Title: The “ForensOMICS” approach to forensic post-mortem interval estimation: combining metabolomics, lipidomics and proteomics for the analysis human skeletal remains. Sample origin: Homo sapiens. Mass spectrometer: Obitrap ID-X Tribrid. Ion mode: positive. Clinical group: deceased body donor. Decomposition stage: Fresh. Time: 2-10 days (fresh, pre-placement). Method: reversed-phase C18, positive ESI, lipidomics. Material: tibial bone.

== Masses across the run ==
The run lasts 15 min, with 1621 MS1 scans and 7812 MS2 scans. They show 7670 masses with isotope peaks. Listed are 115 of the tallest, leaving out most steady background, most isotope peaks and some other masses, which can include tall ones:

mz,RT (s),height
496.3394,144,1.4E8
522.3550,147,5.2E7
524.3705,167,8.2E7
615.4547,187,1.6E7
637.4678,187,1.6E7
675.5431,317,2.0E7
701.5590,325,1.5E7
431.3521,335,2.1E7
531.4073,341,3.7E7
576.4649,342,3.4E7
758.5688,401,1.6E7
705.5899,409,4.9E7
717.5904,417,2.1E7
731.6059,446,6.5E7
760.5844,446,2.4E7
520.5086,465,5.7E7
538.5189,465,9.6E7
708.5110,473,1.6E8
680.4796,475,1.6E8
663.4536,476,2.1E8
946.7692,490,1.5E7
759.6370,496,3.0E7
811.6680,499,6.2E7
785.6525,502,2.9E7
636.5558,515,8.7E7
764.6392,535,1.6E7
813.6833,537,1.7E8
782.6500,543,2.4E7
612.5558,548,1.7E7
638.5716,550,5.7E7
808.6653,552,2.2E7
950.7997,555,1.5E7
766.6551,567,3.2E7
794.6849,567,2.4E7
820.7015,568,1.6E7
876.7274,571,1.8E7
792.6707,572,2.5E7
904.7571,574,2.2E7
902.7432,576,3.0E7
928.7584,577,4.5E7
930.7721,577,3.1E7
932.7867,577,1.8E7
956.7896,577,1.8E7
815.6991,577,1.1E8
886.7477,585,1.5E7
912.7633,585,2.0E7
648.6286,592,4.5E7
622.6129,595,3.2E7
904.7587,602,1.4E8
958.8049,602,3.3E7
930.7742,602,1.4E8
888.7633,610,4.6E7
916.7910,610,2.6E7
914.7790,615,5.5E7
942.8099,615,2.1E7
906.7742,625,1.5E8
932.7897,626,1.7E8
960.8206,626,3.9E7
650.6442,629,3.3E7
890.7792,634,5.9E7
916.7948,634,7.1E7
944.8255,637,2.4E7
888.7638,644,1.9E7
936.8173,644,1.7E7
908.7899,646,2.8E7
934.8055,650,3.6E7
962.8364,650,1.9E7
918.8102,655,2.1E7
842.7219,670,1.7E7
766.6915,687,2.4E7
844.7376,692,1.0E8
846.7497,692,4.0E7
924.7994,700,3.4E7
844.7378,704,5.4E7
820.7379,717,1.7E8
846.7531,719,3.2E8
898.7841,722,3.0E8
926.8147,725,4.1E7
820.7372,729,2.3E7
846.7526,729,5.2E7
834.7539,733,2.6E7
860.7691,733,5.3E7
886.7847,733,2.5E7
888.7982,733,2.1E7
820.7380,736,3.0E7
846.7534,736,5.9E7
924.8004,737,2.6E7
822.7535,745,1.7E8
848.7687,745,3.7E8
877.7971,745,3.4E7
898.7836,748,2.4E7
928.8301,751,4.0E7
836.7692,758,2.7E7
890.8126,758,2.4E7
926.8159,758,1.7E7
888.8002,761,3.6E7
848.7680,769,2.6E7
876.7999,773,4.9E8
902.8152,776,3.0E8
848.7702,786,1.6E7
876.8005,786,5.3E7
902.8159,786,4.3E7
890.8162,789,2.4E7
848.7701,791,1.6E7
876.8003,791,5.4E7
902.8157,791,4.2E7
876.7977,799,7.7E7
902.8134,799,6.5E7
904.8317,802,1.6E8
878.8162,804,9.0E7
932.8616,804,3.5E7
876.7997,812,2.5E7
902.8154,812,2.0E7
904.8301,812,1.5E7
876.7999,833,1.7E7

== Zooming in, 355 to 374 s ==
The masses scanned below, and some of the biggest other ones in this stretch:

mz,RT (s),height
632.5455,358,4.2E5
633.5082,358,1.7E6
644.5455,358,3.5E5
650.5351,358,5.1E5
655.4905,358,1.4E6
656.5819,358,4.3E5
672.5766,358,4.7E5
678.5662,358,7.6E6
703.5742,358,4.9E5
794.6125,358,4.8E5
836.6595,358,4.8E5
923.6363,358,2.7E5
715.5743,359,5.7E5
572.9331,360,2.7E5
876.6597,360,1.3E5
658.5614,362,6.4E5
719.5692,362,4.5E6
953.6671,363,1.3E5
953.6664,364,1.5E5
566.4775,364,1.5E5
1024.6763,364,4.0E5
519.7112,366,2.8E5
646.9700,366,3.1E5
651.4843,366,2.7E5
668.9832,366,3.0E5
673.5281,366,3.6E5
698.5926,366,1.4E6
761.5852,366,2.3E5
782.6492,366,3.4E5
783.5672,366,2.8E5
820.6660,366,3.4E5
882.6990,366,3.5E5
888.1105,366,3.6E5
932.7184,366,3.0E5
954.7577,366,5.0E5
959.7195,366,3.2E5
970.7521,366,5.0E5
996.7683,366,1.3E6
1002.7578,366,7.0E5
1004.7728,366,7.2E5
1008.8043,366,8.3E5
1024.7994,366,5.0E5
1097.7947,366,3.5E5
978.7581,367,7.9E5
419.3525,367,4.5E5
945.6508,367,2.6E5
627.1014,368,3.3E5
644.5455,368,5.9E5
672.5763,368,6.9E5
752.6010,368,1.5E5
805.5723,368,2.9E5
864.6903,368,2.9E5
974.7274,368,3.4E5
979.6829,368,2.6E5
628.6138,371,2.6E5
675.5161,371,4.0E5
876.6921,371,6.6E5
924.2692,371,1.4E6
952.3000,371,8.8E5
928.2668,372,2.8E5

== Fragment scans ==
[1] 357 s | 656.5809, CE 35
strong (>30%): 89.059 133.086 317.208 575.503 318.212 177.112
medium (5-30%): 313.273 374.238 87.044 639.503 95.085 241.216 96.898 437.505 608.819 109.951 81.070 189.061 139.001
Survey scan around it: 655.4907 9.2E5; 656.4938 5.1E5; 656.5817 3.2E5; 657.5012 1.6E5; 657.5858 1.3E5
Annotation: Best ion formula, uncertain: C39H78NO6+. The spectrum may be mixed.
Peak formulas, by exact mass:
575.503 C37H67O4+
313.273 C19H37O3+
241.216 C15H29O2+
95.085 C7H11+
87.044 C4H7O2+
81.070 C6H9+

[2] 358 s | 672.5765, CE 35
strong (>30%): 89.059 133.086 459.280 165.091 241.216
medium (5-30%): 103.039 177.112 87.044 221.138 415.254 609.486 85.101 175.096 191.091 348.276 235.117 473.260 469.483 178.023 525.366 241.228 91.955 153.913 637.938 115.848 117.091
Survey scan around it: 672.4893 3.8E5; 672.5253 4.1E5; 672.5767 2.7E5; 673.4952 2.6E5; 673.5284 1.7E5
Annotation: Best ion formula, uncertain: C39H78NO7+. The call may need more than this one scan. The spectrum may be mixed.
Peak formulas, by exact mass:
241.216 C15H29O2+
235.117 C10H19O6+
191.091 C8H15O5+
175.096 C8H15O4+
165.091 C10H13O2+
117.091 C6H13O2+
103.039 C4H7O3+
87.044 C4H7O2+
85.101 C6H13+

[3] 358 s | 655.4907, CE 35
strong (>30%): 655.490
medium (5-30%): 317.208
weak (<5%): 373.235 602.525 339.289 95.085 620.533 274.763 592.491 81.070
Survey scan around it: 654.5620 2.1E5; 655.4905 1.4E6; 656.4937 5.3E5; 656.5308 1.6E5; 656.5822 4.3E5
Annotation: Best ion formula, uncertain: C39H68NaO6+.
Peak formulas, by exact mass:
655.490 C39H68NaO6+ precursor
339.289 C21H39O3+
317.208 C18H30NaO3+
95.085 C7H11+
81.070 C6H9+

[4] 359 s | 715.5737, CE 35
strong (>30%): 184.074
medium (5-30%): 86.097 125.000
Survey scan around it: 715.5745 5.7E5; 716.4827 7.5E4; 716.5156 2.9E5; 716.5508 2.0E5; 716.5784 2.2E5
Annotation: Likely the lipid SM 35:2;O2 (C40H79N2O6P, [M+H]+).
Peak formulas, by exact mass:
125.000 C2H6O4P+
86.097 C5H12N+

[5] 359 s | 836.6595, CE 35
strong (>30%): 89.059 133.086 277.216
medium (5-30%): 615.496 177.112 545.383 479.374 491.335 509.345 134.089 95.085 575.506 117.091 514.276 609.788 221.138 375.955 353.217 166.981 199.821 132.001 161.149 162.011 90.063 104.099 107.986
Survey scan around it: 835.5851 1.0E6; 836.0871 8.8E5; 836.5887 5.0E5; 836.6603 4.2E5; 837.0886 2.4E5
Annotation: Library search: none. No confident formula. Small ions: 133.086 C6H13O3+, 117.091 C6H13O2+, 95.085 C7H11+, 89.059 C4H9O2+. Possible markers: 133.086 (polyethylene glycol unit), 89.059 (polyethylene glycol unit). The spectrum may be mixed.

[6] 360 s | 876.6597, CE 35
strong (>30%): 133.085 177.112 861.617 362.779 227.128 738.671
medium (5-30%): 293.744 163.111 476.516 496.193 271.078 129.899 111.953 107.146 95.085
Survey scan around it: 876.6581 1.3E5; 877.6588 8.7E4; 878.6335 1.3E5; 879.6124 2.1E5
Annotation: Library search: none. No confident formula. Small ions: 163.111 C11H15O+, 133.085 C6H13O3+, 95.085 C7H11+. Possible markers: 133.085 (polyethylene glycol unit).

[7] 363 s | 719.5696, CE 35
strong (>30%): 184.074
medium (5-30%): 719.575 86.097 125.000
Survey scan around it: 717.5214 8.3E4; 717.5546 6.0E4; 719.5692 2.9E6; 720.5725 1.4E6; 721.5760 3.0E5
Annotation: C39H80N2O7P+; most likely C39H79N2O7P as [M+H]+. No structure assigned.
Peak formulas, by exact mass:
719.575 C39H80N2O7P+ precursor
125.000 C2H6O4P+
86.097 C5H12N+

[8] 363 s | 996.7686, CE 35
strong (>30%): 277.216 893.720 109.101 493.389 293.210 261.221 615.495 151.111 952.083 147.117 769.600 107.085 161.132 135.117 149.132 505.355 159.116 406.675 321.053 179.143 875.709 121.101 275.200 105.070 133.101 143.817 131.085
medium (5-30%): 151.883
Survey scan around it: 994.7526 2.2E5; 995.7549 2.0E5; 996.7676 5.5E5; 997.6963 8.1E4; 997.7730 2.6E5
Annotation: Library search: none. No confident formula. Small ions: 161.132 C12H17+, 159.116 C12H15+, 151.111 C10H15O+, 149.132 C11H17+, 147.117 C11H15+, 135.117 C10H15+, 133.101 C10H13+, 131.085 C10H11+, 121.101 C9H13+, 109.101 C8H13+, 107.085 C8H11+, 105.070 C8H9+.

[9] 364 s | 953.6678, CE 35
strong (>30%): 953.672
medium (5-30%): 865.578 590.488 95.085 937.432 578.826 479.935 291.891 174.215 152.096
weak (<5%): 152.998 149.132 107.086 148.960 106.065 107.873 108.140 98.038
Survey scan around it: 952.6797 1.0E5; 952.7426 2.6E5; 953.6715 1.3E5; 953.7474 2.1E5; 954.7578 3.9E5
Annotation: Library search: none. No confident formula. Small ions: 149.132 C11H17+, 107.086 C8H11+, 106.065 C7H8N+, 95.085 C7H11+. The spectrum may be mixed.

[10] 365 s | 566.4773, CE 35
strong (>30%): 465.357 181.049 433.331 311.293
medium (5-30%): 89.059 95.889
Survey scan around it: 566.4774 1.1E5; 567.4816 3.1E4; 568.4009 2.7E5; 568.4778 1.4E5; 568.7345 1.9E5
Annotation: C34H64NO5+; most likely C34H60O5 as [M+NH4]+. No structure assigned.
Peak formulas, by exact mass:
465.357 C28H49O5+ loss of C6H15N
311.293 C20H39O2+
181.049 C9H9O4+

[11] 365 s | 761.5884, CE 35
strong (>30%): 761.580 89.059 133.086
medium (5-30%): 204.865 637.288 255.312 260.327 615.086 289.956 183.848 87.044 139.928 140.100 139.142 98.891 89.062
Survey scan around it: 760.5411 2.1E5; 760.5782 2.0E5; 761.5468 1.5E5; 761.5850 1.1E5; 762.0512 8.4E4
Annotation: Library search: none. No confident formula. Small ions: 133.086 C6H13O3+, 89.059 C4H9O2+, 87.044 C4H7O2+. Possible markers: 133.086 (polyethylene glycol unit), 89.059 (polyethylene glycol unit). The spectrum may be mixed.

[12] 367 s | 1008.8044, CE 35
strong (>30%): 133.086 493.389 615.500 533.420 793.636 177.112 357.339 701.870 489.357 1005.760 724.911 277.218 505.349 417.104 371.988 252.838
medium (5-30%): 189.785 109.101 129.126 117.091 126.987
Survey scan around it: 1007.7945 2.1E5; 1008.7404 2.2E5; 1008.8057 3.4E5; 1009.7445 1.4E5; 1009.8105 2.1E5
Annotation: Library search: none. No confident formula. Small ions: 133.086 C6H13O3+, 117.091 C6H13O2+, 109.101 C8H13+. Possible markers: 133.086 (polyethylene glycol unit).

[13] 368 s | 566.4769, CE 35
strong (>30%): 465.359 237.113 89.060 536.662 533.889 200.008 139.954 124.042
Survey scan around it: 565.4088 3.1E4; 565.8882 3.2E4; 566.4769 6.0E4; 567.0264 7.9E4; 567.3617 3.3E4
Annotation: Best ion formula, uncertain: C34H64NO5+. A better scan would help confirm this. Some main peaks are unassigned, so the spectrum may be mixed. The spectrum may be mixed.

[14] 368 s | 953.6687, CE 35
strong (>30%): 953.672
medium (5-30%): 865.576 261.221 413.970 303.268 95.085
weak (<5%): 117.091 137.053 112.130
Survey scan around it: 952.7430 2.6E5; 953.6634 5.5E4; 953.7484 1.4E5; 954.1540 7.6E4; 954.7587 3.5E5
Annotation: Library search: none. No confident formula. Small ions: 117.091 C6H13O2+, 95.085 C7H11+. The spectrum may be mixed.

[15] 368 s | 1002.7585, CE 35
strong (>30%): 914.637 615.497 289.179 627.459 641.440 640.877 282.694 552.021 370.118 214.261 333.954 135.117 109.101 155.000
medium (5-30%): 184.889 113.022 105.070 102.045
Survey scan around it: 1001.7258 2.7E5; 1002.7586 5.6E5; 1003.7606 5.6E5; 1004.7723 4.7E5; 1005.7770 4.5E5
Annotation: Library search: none. No confident formula. Small ions: 135.117 C10H15+, 109.101 C8H13+, 105.070 C8H9+.

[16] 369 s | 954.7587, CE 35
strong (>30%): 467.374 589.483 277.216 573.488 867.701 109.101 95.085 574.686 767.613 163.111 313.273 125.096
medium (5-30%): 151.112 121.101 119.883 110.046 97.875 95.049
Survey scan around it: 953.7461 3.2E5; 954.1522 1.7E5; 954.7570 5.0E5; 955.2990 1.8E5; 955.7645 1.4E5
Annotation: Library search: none. No confident formula. Small ions: 163.111 C11H15O+, 151.112 C10H15O+, 125.096 C8H13O+, 121.101 C9H13+, 109.101 C8H13+, 95.085 C7H11+, 95.049 C6H7O+.

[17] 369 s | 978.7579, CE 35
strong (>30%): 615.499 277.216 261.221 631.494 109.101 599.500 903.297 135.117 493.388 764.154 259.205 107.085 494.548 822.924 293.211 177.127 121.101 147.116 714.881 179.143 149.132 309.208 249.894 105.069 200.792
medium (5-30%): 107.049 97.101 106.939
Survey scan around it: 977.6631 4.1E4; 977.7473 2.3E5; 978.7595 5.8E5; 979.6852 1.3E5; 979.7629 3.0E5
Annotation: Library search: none. No confident formula. Small ions: 149.132 C11H17+, 147.116 C11H15+, 135.117 C10H15+, 121.101 C9H13+, 109.101 C8H13+, 107.085 C8H11+, 107.049 C7H7O+, 105.069 C8H9+, 97.101 C7H13+.

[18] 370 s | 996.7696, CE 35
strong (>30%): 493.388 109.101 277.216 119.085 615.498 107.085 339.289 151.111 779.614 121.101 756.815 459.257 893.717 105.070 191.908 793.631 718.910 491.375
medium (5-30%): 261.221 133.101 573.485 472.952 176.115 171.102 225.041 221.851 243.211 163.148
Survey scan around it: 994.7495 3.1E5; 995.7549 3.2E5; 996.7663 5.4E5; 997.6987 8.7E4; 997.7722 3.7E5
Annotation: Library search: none. No confident formula. Small ions: 171.102 C9H15O3+, 151.111 C10H15O+, 133.101 C10H13+, 121.101 C9H13+, 119.085 C9H11+, 109.101 C8H13+, 107.085 C8H11+, 105.070 C8H9+.

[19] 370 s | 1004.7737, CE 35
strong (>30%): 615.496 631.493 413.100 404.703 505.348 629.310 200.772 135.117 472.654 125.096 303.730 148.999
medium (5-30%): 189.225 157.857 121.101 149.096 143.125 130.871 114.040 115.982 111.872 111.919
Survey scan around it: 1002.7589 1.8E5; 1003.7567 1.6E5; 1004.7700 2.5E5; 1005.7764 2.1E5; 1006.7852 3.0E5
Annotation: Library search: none. No confident formula. Small ions: 149.096 C10H13O+, 135.117 C10H15+, 125.096 C8H13O+, 121.101 C9H13+.

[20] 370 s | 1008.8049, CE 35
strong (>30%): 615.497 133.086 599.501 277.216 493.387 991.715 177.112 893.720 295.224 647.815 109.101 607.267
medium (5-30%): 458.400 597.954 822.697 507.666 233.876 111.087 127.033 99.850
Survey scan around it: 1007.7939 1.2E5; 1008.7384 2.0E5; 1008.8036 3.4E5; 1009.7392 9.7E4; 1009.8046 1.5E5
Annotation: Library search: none. No confident formula. Small ions: 133.086 C6H13O3+, 109.101 C8H13+. Possible markers: 133.086 (polyethylene glycol unit).

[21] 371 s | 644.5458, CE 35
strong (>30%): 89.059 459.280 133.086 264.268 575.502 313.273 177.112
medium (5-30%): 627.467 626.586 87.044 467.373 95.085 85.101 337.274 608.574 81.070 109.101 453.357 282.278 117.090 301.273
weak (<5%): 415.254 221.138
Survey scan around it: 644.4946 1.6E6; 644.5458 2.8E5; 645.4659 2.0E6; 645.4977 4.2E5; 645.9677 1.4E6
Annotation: Best ion formula, uncertain: C37H74NO7+. The spectrum may be mixed.
Peak formulas, by exact mass:
337.274 C21H37O3+
313.273 C19H37O3+
301.273 C18H37O3+
282.278 C18H36NO+
264.268 C18H34N+
117.090 C6H13O2+
109.101 C8H13+
95.085 C7H11+
87.044 C4H7O2+
85.101 C6H13+
81.070 C6H9+

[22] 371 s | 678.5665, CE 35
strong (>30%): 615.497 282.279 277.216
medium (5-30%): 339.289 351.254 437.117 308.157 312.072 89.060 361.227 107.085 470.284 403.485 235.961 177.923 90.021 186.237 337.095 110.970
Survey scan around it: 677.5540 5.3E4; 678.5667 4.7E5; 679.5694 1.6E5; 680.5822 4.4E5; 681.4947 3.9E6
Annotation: Best ion formula, uncertain: C41H76NO6+.
Peak formulas, by exact mass:
615.497 C39H67O5+
351.254 C24H33NO+•
339.289 C21H39O3+
282.279 C18H36NO+
277.216 C18H29O2+
107.085 C8H11+

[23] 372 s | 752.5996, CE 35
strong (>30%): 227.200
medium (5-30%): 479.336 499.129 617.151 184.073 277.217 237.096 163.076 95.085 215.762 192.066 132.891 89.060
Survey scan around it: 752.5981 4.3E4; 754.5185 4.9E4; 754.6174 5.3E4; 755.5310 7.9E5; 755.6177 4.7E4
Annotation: Best ion formula, uncertain: C44H82NO8+.
Peak formulas, by exact mass:
479.336 C28H47O6+
237.096 C9H17O7+
227.200 C14H27O2+
95.085 C7H11+

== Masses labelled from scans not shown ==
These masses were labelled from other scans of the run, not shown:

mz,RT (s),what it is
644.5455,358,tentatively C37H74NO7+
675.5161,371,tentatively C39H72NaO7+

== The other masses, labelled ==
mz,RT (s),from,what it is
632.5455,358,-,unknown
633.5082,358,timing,probably [M+H]+ of the molecule that gives 655.4905 (tentatively C39H68O6)
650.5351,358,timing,probably [M+NH4]+ of the molecule that gives 655.4905 (tentatively C39H68O6)
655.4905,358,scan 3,"tentatively C39H68NaO6+, which with 633.5082 and 650.5351 fits [M+Na]+ of C39H68O6"
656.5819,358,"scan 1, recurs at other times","tentatively C39H78NO6+ (the spectrum may be mixed) (perhaps background, or a peak's tail)"
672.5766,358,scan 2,tentatively C39H78NO7+ (the spectrum may be mixed)
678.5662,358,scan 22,tentatively C41H76NO6+
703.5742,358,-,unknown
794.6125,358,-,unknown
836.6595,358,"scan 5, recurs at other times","unknown (perhaps background, or a peak's tail)"
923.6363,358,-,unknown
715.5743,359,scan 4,"likely SM 35:2;O2, C40H79N2O6P [M+H]+"
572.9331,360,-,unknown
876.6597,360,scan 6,unknown
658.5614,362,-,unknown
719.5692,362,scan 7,probably C39H79N2O7P [M+H]+
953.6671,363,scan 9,unknown
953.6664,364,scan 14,unknown
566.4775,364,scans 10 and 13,probably C34H60O5 [M+NH4]+
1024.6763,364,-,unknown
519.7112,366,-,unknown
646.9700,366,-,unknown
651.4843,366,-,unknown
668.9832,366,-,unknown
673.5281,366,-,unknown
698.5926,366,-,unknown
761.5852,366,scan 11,unknown
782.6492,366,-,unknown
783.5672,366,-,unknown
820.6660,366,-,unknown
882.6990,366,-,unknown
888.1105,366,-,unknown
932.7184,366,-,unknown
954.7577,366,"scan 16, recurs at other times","unknown (perhaps background, or a peak's tail)"
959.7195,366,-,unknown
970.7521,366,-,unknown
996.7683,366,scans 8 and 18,unknown
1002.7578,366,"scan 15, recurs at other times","unknown (perhaps background, or a peak's tail)"
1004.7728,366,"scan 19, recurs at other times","unknown (perhaps background, or a peak's tail)"
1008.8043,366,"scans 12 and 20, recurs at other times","unknown (perhaps background, or a peak's tail)"
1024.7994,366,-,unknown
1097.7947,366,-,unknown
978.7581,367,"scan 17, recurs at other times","unknown (perhaps background, or a peak's tail)"
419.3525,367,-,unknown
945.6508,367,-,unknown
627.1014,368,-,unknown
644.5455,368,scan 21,tentatively C37H74NO7+ (the spectrum may be mixed)
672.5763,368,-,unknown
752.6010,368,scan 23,tentatively C44H82NO8+
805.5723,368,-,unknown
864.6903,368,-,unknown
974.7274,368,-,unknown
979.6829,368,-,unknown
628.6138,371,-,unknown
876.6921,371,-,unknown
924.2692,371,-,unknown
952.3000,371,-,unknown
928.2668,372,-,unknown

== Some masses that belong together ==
- At 358 s, 3 masses probably come from one molecule, C39H68O6: 655.4905 [M+Na]+, 633.5082 [M+H]+ and 650.5351 [M+NH4]+.